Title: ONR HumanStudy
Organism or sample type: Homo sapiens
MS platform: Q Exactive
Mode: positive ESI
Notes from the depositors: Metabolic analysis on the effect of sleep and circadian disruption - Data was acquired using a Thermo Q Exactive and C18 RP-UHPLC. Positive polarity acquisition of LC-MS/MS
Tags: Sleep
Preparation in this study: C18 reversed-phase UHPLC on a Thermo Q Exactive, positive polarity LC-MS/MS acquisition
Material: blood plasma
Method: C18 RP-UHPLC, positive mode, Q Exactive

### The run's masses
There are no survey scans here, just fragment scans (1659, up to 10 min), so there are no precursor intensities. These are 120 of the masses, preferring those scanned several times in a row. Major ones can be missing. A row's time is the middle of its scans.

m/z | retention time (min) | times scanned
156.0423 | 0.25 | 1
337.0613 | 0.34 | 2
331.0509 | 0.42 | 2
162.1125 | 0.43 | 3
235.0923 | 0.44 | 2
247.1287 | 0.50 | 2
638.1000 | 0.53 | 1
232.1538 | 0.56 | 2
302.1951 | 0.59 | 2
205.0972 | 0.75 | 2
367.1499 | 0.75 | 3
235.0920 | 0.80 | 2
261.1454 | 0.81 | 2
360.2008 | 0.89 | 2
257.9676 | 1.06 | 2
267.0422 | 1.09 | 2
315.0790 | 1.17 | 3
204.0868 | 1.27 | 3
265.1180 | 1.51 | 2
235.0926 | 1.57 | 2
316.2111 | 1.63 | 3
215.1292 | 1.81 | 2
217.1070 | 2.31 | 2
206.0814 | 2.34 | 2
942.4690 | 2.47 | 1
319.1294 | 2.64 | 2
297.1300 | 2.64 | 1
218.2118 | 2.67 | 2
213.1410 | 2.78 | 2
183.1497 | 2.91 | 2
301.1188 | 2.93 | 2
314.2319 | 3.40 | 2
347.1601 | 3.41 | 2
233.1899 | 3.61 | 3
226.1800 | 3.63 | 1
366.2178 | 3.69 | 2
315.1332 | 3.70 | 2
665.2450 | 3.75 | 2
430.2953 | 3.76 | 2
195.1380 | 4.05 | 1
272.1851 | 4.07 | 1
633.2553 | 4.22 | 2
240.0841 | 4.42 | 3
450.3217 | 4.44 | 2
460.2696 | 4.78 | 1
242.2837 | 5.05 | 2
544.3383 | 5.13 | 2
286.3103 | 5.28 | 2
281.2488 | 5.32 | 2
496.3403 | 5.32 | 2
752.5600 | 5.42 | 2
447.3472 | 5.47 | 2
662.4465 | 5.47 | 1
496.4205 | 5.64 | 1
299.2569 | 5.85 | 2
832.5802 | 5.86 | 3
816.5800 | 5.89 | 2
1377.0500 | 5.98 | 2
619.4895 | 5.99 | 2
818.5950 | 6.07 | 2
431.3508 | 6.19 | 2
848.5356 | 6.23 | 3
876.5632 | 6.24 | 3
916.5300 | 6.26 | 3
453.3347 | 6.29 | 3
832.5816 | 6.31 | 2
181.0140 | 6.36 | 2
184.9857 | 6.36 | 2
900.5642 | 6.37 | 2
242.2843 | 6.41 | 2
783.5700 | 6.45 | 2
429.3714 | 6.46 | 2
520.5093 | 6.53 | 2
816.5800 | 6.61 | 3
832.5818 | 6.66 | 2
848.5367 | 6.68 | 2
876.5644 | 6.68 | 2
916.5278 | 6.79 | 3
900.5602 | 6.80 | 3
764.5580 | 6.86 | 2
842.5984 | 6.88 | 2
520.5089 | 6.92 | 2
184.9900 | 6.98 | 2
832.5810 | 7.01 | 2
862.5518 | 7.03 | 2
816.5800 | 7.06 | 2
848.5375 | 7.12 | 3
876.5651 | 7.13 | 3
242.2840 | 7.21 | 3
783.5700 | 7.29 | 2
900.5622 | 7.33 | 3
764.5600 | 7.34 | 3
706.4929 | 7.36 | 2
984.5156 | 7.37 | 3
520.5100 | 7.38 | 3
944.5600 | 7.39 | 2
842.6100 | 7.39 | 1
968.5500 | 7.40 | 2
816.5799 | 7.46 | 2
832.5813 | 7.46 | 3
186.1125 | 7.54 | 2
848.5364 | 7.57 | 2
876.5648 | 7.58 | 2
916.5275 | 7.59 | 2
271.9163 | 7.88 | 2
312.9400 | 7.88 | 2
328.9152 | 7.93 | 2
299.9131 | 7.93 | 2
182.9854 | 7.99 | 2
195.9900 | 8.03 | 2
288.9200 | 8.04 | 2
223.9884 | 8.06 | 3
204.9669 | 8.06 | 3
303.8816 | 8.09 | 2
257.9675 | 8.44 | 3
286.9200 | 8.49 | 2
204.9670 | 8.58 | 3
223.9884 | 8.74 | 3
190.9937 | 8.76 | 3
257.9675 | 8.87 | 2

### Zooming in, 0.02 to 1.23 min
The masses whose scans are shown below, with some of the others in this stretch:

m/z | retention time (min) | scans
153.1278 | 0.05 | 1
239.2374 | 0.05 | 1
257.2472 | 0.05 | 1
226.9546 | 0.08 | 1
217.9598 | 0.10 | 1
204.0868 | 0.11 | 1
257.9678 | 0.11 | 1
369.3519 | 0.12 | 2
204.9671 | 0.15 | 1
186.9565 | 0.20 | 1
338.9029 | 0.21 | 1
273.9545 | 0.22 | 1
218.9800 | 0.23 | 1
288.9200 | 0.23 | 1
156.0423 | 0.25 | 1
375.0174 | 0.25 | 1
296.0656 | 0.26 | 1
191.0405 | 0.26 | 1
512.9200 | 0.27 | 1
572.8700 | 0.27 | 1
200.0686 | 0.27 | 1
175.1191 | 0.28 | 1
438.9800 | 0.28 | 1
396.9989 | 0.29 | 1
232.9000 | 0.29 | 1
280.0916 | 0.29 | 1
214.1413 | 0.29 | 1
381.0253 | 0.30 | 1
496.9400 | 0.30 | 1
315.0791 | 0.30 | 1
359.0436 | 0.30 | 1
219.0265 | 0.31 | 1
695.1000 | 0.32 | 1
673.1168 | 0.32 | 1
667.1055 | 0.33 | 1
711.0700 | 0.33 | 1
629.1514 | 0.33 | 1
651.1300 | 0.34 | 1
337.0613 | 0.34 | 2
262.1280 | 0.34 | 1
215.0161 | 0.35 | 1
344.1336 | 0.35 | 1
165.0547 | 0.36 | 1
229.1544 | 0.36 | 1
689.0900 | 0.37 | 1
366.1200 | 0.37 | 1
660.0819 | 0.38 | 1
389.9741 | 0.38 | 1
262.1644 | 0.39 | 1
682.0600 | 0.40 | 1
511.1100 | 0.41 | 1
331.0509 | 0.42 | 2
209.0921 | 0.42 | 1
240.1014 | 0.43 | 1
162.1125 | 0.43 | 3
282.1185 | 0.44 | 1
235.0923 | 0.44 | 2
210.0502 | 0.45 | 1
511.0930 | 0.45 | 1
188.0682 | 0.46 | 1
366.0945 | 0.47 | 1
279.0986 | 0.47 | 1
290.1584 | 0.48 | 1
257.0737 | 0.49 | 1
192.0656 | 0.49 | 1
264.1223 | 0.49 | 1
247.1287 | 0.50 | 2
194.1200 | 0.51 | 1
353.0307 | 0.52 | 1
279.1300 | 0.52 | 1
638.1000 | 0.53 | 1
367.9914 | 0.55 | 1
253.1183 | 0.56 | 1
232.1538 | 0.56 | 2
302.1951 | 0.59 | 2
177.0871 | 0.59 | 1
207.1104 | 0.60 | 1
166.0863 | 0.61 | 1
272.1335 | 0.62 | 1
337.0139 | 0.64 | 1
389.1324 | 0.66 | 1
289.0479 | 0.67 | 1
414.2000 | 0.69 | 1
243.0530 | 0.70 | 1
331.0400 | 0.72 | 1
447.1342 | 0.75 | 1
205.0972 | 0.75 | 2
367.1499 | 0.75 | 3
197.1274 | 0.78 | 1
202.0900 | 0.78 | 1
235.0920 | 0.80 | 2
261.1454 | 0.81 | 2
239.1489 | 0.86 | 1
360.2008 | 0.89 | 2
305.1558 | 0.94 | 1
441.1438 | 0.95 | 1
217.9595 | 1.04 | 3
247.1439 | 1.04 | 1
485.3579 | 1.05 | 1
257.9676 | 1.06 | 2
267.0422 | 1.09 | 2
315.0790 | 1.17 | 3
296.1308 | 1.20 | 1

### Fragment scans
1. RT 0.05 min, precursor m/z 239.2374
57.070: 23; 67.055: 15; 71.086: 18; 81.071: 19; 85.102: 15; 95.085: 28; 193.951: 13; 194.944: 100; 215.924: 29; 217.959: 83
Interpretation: Ion formula C16H31O+; adduct and structure open. Some main peaks are unassigned, so the spectrum may be mixed.

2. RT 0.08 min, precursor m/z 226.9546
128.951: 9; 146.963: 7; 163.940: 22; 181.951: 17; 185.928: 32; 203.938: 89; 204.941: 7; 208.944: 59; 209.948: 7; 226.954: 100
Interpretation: Likely salt cluster ion.

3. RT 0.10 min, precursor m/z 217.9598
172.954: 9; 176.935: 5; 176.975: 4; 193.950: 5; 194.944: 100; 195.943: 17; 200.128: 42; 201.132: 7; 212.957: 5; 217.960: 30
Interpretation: Likely inorganic or metal-containing ion.

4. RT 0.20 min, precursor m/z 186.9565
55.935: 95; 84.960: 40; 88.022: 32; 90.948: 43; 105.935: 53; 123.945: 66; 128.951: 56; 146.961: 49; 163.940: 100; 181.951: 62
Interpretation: Likely inorganic or metal-containing ion.

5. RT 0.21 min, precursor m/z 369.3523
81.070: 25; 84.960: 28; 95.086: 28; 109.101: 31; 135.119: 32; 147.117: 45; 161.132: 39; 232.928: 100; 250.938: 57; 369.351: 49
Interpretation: Ion formula C27H45+; adduct and structure open. A better scan would help confirm this. Some main peaks are unassigned, so the spectrum may be mixed.

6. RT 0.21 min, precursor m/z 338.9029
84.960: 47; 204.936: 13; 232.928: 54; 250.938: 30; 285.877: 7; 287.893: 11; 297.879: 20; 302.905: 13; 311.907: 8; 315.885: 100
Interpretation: Likely inorganic or metal-containing ion.

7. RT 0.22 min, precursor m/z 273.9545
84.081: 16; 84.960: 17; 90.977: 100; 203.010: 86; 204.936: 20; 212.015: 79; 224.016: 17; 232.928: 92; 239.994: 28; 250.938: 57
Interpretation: Likely inorganic or metal-containing ion. A better scan would help confirm this.

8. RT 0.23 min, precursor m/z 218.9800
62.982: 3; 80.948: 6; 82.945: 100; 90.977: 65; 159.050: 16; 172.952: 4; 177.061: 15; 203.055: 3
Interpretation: Likely inorganic or metal-containing ion. A better scan would help confirm this.

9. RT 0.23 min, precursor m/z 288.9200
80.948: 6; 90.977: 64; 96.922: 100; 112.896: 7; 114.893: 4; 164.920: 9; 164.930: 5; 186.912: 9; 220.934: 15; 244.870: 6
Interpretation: Likely inorganic or metal-containing ion.

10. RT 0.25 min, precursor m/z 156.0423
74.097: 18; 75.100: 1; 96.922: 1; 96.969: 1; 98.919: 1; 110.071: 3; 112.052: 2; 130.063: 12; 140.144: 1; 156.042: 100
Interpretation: Precursor loses CO2 to 112.052. No formula scored well. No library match.

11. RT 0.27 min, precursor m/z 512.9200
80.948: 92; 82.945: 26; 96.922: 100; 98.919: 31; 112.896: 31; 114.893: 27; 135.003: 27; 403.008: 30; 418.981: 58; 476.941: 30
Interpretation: Likely inorganic or metal-containing ion.

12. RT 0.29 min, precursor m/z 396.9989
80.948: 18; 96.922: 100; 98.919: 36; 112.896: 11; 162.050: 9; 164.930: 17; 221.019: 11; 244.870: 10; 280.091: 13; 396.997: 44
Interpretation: Likely inorganic or metal-containing ion. A better scan would help confirm this.

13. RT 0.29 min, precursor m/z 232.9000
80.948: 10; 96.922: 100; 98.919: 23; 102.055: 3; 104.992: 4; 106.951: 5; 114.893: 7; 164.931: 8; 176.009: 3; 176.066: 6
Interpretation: Likely inorganic or metal-containing ion.

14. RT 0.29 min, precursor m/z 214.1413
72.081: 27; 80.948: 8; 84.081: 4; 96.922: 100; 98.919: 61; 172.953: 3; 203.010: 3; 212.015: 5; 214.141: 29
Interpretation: Ion formula C9H21NNaO3+; adduct and structure open. This ion alone may not settle the call. Some main peaks are unassigned, so the spectrum may be mixed.

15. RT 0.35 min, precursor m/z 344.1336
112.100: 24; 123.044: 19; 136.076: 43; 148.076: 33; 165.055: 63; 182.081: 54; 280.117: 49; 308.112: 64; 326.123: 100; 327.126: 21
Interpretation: Likely N-Fructosyl tyrosine, O=C(O)C(Cc1ccc(O)cc1)NCC1(O)OC(CO)C(O)C1O or a close isomer (C15H21NO8, [M+H]+). Likely class: Carboxylic acids and derivatives.
Annotated peaks: 123.044 C7H7O2+ | 136.076 C8H10NO+ | 148.076 C9H10NO+ | 165.055 C9H9O3+ | 182.081 C9H12NO3+ | 280.117 C14H18NO5+ (CH2O2 + H2O lost) | 308.112 C15H18NO6+ (2 H2O lost) | 326.123 C15H20NO7+ (H2O lost)
Structure candidates for C15H21NO8 [M+H]+, most likely first: N-Fructosyl tyrosine, O=C(O)C(Cc1ccc(O)cc1)NCC1(O)OC(CO)C(O)C1O, p=0.26 | N-(1-deoxy-fructopyranos-1-yl)-tyrosine betaine, O=C(O)C(Cc1ccc(O)cc1)NCC1(O)OCC(O)C(O)C1O, p=0.15 | O=C(O)C(Cc1ccc(O)cc1)NCC(=O)C(O)C(O)C(O)CO, p=0.03 | not listed, p=0.56

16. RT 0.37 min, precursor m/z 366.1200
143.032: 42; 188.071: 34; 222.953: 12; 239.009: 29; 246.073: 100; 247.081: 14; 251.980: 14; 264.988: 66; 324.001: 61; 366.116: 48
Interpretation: Likely metal adduct ion.

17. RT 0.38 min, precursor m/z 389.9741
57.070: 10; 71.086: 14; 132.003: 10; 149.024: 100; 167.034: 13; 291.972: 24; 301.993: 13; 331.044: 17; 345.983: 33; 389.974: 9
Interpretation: Precursor loses CO2 to 345.983. By mass alone: 71.086 C5H11+, 57.070 C4H9+. No formula scored well. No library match.

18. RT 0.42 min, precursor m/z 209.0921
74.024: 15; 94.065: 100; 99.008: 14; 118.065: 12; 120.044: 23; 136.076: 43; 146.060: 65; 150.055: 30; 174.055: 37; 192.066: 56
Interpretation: C10H12N2O3, seen as [M+H]+. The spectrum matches Kynurenine, Nc1ccccc1C(=O)CC(N)C(=O)O (MSI level 2). Class: Organic oxygen compounds / Organooxygen compounds.
Annotated peaks: 74.024 C2H4NO2+ | 94.065 C6H8N+ from *c1ccccc1N | 99.008 C4H3O3+ | 118.065 C8H8N+ (C2H5NO3 lost) | 120.044 C7H6NO+ from *C(=O)c1ccccc1N | 136.076 C8H10NO+ from *CC(=O)c1ccccc1N | 146.060 C9H8NO+ (CH5NO2 lost) | 150.055 C8H8NO2+ (C2H5NO lost) | 174.055 C10H8NO2+ (H2O + NH3 lost) | 192.066 C10H10NO3+ (NH3 lost)

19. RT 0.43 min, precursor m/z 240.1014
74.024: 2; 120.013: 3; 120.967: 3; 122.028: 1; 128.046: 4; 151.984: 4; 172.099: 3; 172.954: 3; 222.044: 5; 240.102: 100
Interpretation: By mass alone: 74.024 C2H4NO2+. No formula scored well. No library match.

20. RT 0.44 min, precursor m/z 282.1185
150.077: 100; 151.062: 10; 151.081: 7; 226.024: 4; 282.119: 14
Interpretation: Ion formula probably C11H16N5O4+. Likely class: Purine nucleosides.
Annotated peaks: 150.077 C6H8N5+ | 151.062 C6H7N4O+ | 282.119 precursor

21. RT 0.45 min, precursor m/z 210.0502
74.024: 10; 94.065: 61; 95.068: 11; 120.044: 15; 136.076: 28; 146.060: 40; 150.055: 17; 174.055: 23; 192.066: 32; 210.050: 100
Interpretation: By mass alone: 74.024 C2H4NO2+. No formula scored well. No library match.

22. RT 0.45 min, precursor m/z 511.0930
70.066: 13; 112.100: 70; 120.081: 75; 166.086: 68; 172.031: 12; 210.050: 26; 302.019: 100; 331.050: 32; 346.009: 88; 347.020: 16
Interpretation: By mass alone: 120.081 C8H10N+, 70.066 C4H8N+. No formula scored well. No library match.

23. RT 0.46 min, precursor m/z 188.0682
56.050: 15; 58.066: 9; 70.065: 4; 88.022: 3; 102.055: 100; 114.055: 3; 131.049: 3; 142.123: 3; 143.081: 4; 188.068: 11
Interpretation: Likely Phenylalanine, NC(Cc1ccccc1)C(=O)O (C9H11NO2, [M+Na]+). This ion alone may not settle the call.
Annotated peaks: 56.050 C3H6N+ | 58.066 C3H8N+ | 102.055 C4H8NO2+ (C5H3Na lost) | 188.068 precursor

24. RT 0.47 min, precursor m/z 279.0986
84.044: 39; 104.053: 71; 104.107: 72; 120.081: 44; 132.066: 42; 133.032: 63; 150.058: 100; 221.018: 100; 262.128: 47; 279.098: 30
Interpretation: Ion formula C10H19N2O5S+; adduct and structure open. Likely class: Carboxylic acids and derivatives.
Annotated peaks: 84.044 C4H6NO+ | 104.053 C4H10NS+ | 104.107 C5H14NO+ | 120.081 C8H10N+ | 132.066 C5H10NO3+ | 133.032 C5H9O2S+ | 150.058 C5H12NO2S+ | 279.098 precursor

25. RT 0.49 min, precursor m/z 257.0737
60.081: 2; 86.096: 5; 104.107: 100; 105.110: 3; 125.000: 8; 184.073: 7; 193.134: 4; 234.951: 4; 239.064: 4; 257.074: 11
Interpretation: [M+Na]+ of C8H14N2O6; best candidate, uncertain: Ethylenediaminetriacetic acid, O=C(O)CNCCN(CC(=O)O)CC(=O)O. Likely class: Carboxylic acids and derivatives. This ion alone may not settle the call.
Annotated peaks: 86.096 C5H12N+ | 104.107 C5H14NO+ | 239.064 C8H12N2NaO5+ (H2O lost) | 257.074 precursor

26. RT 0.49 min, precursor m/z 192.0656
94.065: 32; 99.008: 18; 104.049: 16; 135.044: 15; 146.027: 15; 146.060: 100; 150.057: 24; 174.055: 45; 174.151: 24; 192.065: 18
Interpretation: Elutes with scan 18, and together they fit one molecule, C10H12N2O3, as [M+H]+ there and [M+H-NH3]+ here. That would make the ion C10H10NO3+.
Annotated peaks: 94.065 C6H8N+ (C4H2O3 lost) | 99.008 C4H3O3+ (C6H7N lost) | 104.049 C7H6N+ (C3H4O3 lost) | 135.044 C8H7O2+ (C2H3NO lost) | 146.060 C9H8NO+ (CH2O2 lost) | 174.055 C10H8NO2+ (H2O lost) | 192.065 precursor

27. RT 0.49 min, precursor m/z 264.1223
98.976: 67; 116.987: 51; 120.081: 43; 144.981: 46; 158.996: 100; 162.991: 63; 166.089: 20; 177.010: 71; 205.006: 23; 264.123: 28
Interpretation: Ion formula probably C14H18NO4+. This ion alone may not settle the call. Some main peaks are unassigned, so the spectrum may be mixed.

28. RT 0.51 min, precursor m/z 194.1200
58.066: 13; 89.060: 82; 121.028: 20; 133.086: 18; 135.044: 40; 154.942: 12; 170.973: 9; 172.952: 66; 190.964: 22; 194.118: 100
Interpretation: Likely formula C11H15NO2 ([M+H]+, ion C11H16NO2+).
Annotated peaks: 58.066 C3H8N+ | 121.028 C7H5O2+ (C4H11N lost) | 135.044 C8H7O2+ (C3H9N lost) | 194.118 precursor

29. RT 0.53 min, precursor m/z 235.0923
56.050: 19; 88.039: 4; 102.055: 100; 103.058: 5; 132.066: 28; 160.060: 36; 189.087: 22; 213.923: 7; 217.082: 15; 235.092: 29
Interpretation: Comes out with scan 25, and the two masses fit one molecule, C8H14N2O6, as [M+Na]+ there and [M+H]+ here. Likely Ethylenediaminetriacetic acid, O=C(O)CNCCN(CC(=O)O)CC(=O)O (C8H14N2O6, [M+H]+). Likely class: Carboxylic acids and derivatives.
Annotated peaks: 56.050 C3H6N+ | 102.055 C4H8NO2+ from *CCNCC(=O)O | 132.066 C5H10NO3+ | 160.060 C6H10NO4+ from *CCN(CC(=O)O)CC(=O)O | 189.087 C7H13N2O4+ (CH2O2 lost) | 217.082 C8H13N2O5+ (H2O lost) | 235.092 precursor
Structure candidates for C8H14N2O6 [M+H]+, most likely first: Ethylenediaminetriacetic acid, O=C(O)CNCCN(CC(=O)O)CC(=O)O, p=0.71 | not listed, p=0.29

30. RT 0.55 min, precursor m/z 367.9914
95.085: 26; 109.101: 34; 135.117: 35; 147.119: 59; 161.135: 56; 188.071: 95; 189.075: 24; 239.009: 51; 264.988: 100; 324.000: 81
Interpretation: Likely metal adduct ion. A better scan would help confirm this.

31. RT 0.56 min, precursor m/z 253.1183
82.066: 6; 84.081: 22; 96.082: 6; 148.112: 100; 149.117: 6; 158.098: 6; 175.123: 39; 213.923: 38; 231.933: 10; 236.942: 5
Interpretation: Ion formula probably C12H17N2O4+. A better scan would help confirm this.
Annotated peaks: 82.066 C5H8N+ | 84.081 C5H10N+ | 96.082 C6H10N+ | 148.112 C10H14N+ | 175.123 C11H15N2+ (CH2O4 lost)

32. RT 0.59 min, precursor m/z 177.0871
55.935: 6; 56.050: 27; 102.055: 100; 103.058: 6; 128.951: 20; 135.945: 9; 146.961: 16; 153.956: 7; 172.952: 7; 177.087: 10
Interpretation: [M+H]+ of C6H12N2O4; best candidate, uncertain: Ethylenediaminediacetic acid, O=C(O)CNCCNCC(=O)O. Likely class: Carboxylic acids and derivatives.
Annotated peaks: 56.050 C3H6N+ | 102.055 C4H8NO2+ (C2H5NO2 lost) | 177.087 precursor
Structure candidates for C6H12N2O4 [M+H]+, most likely first: Ethylenediaminediacetic acid, O=C(O)CNCCNCC(=O)O, p=0.69 | 2-amino-4-(2-aminoacetyl)oxybutanoic acid, NCC(=O)OCCC(N)C(=O)O, p=0.05 | not listed, p=0.26

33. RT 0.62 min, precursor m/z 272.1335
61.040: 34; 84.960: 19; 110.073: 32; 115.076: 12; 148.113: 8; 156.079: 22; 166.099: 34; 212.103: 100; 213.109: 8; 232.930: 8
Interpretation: Ion formula probably C10H18N5O4+.
Annotated peaks: 115.076 C6H11O2+ | 212.103 C9H14N3O3+ (CH4N2O lost)

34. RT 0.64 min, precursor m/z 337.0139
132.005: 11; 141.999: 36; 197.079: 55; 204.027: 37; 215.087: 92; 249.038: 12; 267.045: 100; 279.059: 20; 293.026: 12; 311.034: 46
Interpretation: No formula scored well. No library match.

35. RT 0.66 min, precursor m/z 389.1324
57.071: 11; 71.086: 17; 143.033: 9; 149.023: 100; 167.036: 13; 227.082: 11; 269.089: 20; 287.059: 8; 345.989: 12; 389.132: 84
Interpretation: Likely formula C17H22N2O7 ([M+Na]+, ion C17H22N2NaO7+).
Annotated peaks: 57.071 C4H9+ | 71.086 C5H11+ | 143.033 C6H7O4+ | 149.023 C8H5O3+ | 269.089 C13H14N2NaO3+ | 389.132 precursor
Structure candidates for C17H22N2O7 [M+Na]+, most likely first: O=C(O)C(Cc1c[nH]c2ccccc12)NC1OC(CO)C(O)C(O)C1O, p=0.15 | O=CC(NC(Cc1c[nH]c2ccccc12)C(=O)O)C(O)C(O)C(O)CO (in silico), p=0.09 | O=C(O)C1Cc2c([nH]c3ccccc23)C(C(O)C(O)C(O)C(O)CO)N1, p=0.03 | not listed, p=0.73

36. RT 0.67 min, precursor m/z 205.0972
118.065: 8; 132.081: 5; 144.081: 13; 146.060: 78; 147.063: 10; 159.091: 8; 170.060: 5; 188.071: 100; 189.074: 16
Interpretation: Neutral formula C11H12N2O2 ([M+H]+); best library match Tryptophan, SMILES NC(Cc1c[nH]c2ccccc12)C(=O)O. Could also be O=C(O)CNCc1c[nH]c2ccccc12. Belongs to Organoheterocyclic compounds > Indoles and derivatives.
Annotated peaks: 118.065 C8H8N+ (C3H5NO2 lost) | 132.081 C9H10N+ (C2H3NO2 lost) | 144.081 C10H10N+ (CH3NO2 lost) | 146.060 C9H8NO+ (C2H5NO lost) | 159.091 C10H11N2+ (CH2O2 lost) | 170.060 C11H8NO+ (H2O + NH3 lost) | 188.071 C11H10NO2+ (NH3 lost)

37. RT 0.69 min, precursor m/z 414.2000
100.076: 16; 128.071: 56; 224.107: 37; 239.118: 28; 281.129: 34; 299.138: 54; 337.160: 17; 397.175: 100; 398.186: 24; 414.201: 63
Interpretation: By mass alone: 100.076 C5H10NO+. Formula candidates: C22H28N3O5+, score 0.39; C20H29N3NaO5+, score 0.19. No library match.

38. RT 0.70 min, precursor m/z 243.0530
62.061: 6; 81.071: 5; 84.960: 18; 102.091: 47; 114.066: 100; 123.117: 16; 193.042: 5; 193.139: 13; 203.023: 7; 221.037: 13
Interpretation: Comes out with scan 36, and together they fit one molecule, C11H12N2O2, as [M+H]+ there and [M+K]+ here. That would make the ion C11H12KN2O2+.

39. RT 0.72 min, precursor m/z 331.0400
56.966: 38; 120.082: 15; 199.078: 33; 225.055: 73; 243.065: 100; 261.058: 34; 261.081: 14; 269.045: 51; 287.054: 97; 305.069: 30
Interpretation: No formula scored well. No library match.

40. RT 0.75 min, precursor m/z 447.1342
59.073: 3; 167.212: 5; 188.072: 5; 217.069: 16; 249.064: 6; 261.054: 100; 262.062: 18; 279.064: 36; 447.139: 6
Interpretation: Formula candidates: C20H23N4O6S+, score 0.08. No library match.

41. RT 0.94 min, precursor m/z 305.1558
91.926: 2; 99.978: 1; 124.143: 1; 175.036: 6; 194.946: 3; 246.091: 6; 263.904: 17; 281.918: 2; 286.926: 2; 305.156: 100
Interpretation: Ion formula C12H26NaO7+; adduct and structure open. This ion alone may not settle the call.

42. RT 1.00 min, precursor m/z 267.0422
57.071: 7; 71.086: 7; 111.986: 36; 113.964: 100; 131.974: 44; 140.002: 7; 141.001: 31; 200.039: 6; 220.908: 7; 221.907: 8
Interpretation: Likely iron adduct ion: FeC10H15N2O3+.

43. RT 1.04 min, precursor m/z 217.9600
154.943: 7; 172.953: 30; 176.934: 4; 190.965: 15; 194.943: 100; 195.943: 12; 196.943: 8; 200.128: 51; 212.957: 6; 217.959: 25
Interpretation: Likely inorganic or metal-containing ion.

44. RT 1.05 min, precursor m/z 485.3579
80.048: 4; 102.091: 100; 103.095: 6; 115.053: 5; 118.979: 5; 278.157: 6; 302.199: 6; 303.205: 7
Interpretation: Ion formula probably C26H49N2O6+. A better scan would help confirm this.
Annotated peaks: 102.091 C5H12NO+
Structure candidates for C26H48N2O6 [M+H]+, most likely first: CC1(C)CC(OC(=O)CCC(=O)OC2CC(C)(C)N(CCO)C(C)(C)C2)CC(C)(C)N1CCO, p=0.16 | CC1(C)CC(C(CC(=O)O)(C(=O)O)C2CC(C)(C)N(CCO)C(C)(C)C2)CC(C)(C)N1CCO, p=0.06 | CCON1C(C)(C)CC(OC(=O)CCC(=O)OC2CC(C)(C)N(OCC)C(C)(C)C2)CC1(C)C, p=0.05 | CC(O)N1C(C)(C)CC(OC(=O)CCC(=O)OC2CC(C)(C)N(C(C)O)C(C)(C)C2)CC1(C)C, p=0.04 | not listed, p=0.69

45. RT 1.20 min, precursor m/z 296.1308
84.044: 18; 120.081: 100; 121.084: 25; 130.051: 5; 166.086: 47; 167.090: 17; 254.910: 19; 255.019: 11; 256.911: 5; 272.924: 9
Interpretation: By mass alone: 120.081 C8H10N+, 84.044 C4H6NO+. Formula candidates: C15H22NO3S+, score 0.27. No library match.

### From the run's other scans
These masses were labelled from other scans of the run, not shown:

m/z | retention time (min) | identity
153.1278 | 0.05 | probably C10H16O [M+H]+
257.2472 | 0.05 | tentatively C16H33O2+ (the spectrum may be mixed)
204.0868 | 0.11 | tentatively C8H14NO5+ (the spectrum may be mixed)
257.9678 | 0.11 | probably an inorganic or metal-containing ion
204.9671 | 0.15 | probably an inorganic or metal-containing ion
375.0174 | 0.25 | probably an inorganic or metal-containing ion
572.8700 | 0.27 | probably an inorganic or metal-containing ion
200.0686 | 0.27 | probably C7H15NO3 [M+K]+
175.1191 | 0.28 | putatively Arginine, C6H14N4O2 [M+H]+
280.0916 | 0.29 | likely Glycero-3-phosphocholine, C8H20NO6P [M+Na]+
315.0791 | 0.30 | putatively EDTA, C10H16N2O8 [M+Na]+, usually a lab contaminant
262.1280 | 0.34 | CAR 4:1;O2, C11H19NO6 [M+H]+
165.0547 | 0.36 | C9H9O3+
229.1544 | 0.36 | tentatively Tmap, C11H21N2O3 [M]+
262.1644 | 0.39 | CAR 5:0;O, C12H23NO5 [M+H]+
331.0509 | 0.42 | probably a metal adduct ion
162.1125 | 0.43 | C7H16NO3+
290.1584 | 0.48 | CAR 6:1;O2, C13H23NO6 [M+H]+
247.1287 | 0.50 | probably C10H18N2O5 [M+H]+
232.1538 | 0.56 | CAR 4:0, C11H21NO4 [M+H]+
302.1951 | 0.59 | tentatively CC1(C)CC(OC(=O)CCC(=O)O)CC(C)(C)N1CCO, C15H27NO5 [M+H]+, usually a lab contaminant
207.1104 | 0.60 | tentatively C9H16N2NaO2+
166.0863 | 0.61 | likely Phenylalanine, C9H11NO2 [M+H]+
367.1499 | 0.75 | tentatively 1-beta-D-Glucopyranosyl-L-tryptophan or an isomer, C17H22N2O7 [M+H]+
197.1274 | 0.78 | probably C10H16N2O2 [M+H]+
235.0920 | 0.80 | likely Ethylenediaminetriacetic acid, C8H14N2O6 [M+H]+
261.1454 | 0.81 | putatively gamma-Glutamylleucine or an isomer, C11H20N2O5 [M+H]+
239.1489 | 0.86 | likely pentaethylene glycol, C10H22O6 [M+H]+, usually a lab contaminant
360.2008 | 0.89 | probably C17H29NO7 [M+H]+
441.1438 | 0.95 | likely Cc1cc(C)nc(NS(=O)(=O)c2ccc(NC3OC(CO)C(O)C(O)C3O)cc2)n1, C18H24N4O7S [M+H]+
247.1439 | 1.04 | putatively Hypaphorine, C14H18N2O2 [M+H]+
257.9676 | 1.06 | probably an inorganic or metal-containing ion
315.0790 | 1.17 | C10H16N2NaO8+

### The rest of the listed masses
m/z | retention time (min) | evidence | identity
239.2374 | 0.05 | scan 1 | probably C16H31O+ (the spectrum may be mixed)
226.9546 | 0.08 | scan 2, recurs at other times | probably a salt cluster ion (perhaps background, or a peak's tail)
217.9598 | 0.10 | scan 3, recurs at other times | probably an inorganic or metal-containing ion (perhaps background, or a peak's tail)
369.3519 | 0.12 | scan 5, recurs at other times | probably C27H45+ (the spectrum may be mixed) (perhaps background, or a peak's tail)
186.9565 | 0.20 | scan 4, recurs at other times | probably an inorganic or metal-containing ion (perhaps background, or a peak's tail)
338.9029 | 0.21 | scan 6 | probably an inorganic or metal-containing ion
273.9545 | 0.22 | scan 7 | probably an inorganic or metal-containing ion
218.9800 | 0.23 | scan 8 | probably an inorganic or metal-containing ion
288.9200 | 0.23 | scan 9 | probably an inorganic or metal-containing ion
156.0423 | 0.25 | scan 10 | unknown
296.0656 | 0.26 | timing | probably [M+K]+ of the molecule that gives 280.0916 (likely Glycero-3-phosphocholine)
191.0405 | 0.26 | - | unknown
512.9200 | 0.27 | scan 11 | probably an inorganic or metal-containing ion
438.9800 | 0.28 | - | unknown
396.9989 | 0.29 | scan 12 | probably an inorganic or metal-containing ion
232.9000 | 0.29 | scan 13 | probably an inorganic or metal-containing ion
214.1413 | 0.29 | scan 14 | probably C9H21NNaO3+ (the spectrum may be mixed)
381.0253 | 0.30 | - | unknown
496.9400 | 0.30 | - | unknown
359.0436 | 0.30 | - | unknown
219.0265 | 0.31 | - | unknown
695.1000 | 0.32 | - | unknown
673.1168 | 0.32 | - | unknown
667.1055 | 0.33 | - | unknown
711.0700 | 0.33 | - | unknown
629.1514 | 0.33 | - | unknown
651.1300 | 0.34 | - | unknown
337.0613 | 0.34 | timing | probably [M+2Na-H]+ of the molecule that gives 315.0791 (putatively EDTA), usually a lab contaminant
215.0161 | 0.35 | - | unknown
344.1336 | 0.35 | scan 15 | likely N-Fructosyl tyrosine or an isomer, C15H21NO8 [M+H]+
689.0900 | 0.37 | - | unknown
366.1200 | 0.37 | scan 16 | probably a metal adduct ion
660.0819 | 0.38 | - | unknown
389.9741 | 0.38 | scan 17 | unknown
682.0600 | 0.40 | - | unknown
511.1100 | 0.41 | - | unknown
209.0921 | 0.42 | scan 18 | putatively Kynurenine, C10H12N2O3 [M+H]+
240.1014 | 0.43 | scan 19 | unknown
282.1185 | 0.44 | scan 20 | tentatively C11H16N5O4+
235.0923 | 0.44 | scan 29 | likely Ethylenediaminetriacetic acid, C8H14N2O6 [M+H]+
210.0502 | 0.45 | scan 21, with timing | probably [M+2Na-H]+ of the molecule that gives 188.0682 (likely Phenylalanine)
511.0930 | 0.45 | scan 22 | unknown
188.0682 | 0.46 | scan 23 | likely Phenylalanine, C9H11NO2 [M+Na]+
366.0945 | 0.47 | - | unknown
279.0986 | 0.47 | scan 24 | C10H19N2O5S+
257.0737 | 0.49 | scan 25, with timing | probably [M+Na]+ of the molecule that gives 235.0923 (likely Ethylenediaminetriacetic acid)
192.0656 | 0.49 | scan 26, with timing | probably [M+H-NH3]+ of the molecule that gives 209.0921 (putatively Kynurenine)
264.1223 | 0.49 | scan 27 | tentatively C14H18NO4+ (the spectrum may be mixed)
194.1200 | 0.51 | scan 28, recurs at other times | probably C11H15NO2 [M+H]+ (perhaps background, or a peak's tail)
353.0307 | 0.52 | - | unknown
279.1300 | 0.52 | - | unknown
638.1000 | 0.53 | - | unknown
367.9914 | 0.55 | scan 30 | probably a metal adduct ion
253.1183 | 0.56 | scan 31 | tentatively C12H17N2O4+
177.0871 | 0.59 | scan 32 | tentatively Ethylenediaminediacetic acid, C6H12N2O4 [M+H]+
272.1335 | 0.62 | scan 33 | tentatively C10H18N5O4+
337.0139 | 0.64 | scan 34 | unknown
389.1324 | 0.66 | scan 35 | probably C17H22N2O7 [M+Na]+
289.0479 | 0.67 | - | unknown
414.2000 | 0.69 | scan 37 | unknown
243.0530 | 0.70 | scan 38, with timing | probably [M+K]+ of the molecule that gives 205.0972 (putatively Tryptophan or an isomer)
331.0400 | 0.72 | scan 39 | unknown
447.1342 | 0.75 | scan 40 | unknown
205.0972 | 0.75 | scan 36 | putatively Tryptophan or an isomer, C11H12N2O2 [M+H]+
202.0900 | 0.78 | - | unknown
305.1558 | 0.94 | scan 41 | probably C12H26NaO7+
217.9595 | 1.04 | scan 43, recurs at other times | probably an inorganic or metal-containing ion (perhaps background, or a peak's tail)
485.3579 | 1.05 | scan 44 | tentatively C26H49N2O6+
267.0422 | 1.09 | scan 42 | probably an iron adduct ion
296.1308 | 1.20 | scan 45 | unknown

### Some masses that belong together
- At 0.29 min, 2 masses probably come from one molecule, likely Glycero-3-phosphocholine (C8H20NO6P): 280.0916 [M+Na]+ and 296.0656 [M+K]+.
- At 0.30 min, 2 masses probably come from one molecule, putatively EDTA (C10H16N2O8), usually a lab contaminant: 315.0791 [M+Na]+ and 337.0613 [M+2Na-H]+.
- At 0.42 min, 2 masses probably come from one molecule, putatively Kynurenine (C10H12N2O3): 209.0921 [M+H]+ and 192.0656 [M+H-NH3]+.
- At 0.44 min, 2 masses probably come from one molecule, likely Ethylenediaminetriacetic acid (C8H14N2O6): 235.0923 [M+H]+ and 257.0737 [M+Na]+.
- At 0.46 min, 2 masses probably come from one molecule, likely Phenylalanine (C9H11NO2): 188.0682 [M+Na]+ and 210.0502 [M+2Na-H]+.
- At 0.75 min, 2 masses probably come from one molecule, putatively Tryptophan or an isomer (C11H12N2O2): 205.0972 [M+H]+ and 243.0530 [M+K]+.